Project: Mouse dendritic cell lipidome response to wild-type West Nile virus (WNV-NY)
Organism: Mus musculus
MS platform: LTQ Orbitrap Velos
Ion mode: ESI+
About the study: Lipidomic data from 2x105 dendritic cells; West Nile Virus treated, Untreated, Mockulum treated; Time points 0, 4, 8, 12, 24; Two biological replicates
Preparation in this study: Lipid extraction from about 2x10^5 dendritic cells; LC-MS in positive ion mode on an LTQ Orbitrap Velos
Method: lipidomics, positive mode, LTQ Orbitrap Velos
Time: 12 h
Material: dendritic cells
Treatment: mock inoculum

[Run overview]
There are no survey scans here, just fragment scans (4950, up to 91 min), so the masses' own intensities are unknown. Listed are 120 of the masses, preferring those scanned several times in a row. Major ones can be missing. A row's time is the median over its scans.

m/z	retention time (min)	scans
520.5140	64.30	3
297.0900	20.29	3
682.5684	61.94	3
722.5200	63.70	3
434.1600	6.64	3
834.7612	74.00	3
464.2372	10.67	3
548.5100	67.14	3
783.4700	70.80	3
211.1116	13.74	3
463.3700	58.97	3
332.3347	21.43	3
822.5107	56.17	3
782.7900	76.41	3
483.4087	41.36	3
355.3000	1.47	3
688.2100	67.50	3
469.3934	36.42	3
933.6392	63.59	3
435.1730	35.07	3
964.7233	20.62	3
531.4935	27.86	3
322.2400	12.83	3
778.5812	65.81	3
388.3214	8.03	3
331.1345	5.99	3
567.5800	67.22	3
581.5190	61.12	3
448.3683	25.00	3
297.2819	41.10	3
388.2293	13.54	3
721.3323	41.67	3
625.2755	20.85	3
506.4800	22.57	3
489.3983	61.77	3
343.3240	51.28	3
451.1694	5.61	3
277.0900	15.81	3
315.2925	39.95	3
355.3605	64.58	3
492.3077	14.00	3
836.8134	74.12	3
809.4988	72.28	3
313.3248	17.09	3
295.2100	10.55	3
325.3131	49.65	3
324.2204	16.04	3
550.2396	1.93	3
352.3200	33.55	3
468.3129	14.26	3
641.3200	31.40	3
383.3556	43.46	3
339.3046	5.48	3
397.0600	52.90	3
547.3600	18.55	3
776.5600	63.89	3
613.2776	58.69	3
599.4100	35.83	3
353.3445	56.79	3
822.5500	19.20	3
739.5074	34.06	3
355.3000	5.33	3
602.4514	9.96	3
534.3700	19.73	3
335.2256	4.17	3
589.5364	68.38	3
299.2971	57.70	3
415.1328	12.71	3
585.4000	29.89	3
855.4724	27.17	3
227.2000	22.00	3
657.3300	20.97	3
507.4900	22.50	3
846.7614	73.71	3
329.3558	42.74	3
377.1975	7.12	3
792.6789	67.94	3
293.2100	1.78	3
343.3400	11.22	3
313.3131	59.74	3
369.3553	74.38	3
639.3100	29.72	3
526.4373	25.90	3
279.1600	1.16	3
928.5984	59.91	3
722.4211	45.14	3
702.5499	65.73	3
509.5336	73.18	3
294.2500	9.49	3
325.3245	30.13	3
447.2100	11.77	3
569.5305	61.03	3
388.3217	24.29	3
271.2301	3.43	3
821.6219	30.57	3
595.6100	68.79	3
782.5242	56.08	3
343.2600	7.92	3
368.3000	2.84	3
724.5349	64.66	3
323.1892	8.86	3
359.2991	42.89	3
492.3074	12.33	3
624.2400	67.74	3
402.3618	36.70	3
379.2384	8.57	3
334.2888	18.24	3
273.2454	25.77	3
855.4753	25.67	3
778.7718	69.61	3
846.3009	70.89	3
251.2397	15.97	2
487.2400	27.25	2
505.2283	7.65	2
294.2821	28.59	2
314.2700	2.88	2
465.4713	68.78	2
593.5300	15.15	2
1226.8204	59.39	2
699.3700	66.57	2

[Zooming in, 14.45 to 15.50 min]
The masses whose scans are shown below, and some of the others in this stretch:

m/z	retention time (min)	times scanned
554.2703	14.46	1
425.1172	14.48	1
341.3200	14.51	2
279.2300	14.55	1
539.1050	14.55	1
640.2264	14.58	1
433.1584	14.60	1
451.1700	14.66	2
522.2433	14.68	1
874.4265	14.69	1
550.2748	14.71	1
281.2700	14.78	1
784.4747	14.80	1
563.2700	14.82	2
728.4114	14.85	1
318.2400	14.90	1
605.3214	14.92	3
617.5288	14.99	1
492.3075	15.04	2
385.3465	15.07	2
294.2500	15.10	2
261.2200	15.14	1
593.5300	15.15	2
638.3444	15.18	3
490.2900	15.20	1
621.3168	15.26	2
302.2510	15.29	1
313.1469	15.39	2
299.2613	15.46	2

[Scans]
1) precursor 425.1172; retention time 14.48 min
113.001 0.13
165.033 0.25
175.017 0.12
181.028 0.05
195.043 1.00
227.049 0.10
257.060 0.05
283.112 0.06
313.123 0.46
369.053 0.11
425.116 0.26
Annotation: Ranked ion formulas (unconfirmed): C16H27O9P2+, score 0.32. Precursor loses C4H8 to 369.053.

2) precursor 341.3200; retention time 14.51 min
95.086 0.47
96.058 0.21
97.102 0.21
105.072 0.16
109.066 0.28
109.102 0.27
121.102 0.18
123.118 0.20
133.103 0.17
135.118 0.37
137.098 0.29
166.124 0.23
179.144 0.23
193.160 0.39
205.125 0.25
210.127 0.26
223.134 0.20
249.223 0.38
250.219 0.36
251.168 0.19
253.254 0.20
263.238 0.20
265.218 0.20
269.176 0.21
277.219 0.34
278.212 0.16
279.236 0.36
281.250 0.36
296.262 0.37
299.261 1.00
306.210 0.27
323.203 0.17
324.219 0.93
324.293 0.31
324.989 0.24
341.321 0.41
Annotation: Precursor loses NH3 to 324.293, C2H7N to 296.262. By mass alone: 137.098 C9H13O+, 135.118 C10H15+, 133.103 C10H13+, 123.118 C9H15+, 121.102 C9H13+, 109.102 C8H13+, 109.066 C7H9O+, 97.102 C7H13+, 95.086 C7H11+.

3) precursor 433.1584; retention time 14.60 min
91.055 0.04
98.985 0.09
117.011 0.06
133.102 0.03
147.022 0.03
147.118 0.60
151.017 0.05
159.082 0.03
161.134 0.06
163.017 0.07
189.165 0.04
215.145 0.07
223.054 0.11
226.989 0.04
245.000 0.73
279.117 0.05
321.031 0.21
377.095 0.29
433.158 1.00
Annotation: Ranked ion formulas (unconfirmed): C19H31O7P2+, score 0.22. Precursor loses C4H8 to 377.095. By mass alone: 161.134 C12H17+, 147.118 C11H15+, 91.055 C7H7+.

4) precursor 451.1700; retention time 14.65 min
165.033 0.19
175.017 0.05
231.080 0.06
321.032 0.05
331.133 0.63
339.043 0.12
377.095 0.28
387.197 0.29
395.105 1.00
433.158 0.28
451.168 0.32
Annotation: Ranked ion formulas (unconfirmed): C19H33O8P2+, score 0.15.

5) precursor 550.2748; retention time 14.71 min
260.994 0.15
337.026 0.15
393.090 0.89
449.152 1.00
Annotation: Ranked ion formulas (unconfirmed): C25H46NO8P2+, score 0.26.

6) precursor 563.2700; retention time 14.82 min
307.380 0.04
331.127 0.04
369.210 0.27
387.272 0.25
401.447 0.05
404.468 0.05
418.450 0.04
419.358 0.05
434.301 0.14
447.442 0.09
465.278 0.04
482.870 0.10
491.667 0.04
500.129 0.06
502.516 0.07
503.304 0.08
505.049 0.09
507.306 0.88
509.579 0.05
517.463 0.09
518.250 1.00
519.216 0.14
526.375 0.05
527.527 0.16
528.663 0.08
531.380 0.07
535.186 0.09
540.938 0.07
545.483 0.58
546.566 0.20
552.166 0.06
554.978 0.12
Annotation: Best ion formula, uncertain: C34H35N4O4+.

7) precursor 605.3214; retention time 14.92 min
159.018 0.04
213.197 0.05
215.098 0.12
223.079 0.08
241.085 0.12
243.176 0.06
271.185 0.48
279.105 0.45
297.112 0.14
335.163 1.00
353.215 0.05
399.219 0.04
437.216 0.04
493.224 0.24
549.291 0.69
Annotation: Composition C33H51O6P2+; not identified further. A better scan would help confirm this.

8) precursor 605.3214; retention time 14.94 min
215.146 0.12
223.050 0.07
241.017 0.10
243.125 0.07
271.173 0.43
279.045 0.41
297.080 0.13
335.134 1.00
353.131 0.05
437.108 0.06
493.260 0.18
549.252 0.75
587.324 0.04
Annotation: Composition C33H51O6P2+; not identified further. A better scan would help confirm this.

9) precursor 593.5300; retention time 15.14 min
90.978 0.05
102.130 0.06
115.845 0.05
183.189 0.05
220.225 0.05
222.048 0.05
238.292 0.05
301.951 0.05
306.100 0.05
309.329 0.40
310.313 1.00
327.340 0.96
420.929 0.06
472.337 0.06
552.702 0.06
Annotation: Best ion formula, uncertain: C36H69N2O4+.
Peak assignments: 327.340 = C20H43N2O+ | 310.313 = C20H40NO+ | 309.329 = C20H41N2+

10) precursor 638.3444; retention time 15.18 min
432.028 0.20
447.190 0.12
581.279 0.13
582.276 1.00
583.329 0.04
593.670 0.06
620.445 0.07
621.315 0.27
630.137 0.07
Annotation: Best ion formula, uncertain: C33H54NO7P2+. This ion alone may not settle the call.

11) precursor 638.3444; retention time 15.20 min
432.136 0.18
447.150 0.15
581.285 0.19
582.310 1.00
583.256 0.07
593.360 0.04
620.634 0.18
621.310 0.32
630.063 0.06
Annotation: Best ion formula, uncertain: C33H54NO7P2+. This ion alone may not settle the call.

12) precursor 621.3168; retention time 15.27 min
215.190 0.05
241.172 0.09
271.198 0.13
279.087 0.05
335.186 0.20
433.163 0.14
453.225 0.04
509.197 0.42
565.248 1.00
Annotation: Composition C33H51O7P2+; not identified further. A better scan would help confirm this.

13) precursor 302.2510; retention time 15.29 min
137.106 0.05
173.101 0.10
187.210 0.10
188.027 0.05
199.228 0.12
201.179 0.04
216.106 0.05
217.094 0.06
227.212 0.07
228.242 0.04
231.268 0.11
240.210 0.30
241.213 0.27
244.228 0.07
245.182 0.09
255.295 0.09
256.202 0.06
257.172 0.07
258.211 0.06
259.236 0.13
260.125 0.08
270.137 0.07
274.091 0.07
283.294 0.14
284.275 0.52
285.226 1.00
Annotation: Best ion formula, uncertain: C20H32NO+.

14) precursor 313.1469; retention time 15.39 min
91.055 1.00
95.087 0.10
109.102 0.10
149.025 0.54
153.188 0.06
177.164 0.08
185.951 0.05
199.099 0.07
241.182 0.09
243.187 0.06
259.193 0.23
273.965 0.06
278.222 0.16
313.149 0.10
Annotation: Likely Benzyl butyl phthalate, CCCCOC(=O)c1ccccc1C(=O)OCc1ccccc1 or a close isomer (C19H20O4, [M+H]+).
Peak assignments: 313.149 = precursor | 199.099 = C10H15O4+ | 149.025 = C8H5O3+ | 109.102 = C8H13+ | 95.087 = C7H11+ | 91.055 = C7H7+

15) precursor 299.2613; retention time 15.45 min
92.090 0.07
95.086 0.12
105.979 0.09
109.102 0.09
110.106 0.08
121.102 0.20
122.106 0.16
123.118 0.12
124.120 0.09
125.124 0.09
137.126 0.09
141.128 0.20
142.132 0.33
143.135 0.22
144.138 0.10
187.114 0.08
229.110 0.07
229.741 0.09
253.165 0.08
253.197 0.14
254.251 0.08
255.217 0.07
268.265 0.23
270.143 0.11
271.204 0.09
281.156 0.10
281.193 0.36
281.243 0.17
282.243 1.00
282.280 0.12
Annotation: Best ion formula, uncertain: C18H35O3+.

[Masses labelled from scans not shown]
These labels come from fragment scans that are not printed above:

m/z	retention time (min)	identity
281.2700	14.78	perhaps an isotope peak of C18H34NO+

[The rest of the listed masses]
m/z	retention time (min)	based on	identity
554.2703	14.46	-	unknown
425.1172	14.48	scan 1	unknown
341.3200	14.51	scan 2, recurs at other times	unknown (perhaps background, or a peak's tail)
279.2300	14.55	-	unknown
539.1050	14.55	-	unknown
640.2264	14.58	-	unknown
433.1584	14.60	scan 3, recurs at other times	unknown (perhaps background, or a peak's tail)
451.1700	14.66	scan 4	unknown
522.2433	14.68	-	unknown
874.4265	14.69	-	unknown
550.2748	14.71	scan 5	unknown
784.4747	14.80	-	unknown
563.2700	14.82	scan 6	tentatively C34H35N4O4+
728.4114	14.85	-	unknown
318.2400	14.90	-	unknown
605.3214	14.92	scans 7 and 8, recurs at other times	probably C33H51O6P2+ (perhaps background, or a peak's tail)
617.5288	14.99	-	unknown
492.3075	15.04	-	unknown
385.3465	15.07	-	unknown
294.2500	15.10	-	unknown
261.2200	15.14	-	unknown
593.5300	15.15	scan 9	tentatively C36H69N2O4+
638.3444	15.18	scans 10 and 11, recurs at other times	tentatively C33H54NO7P2+ (perhaps background, or a peak's tail)
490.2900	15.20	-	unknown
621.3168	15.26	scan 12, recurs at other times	probably C33H51O7P2+ (perhaps background, or a peak's tail)
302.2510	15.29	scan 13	tentatively C20H32NO+
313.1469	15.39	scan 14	likely Benzyl butyl phthalate or an isomer, C19H20O4 [M+H]+, usually a lab contaminant
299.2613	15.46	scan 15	tentatively C18H35O3+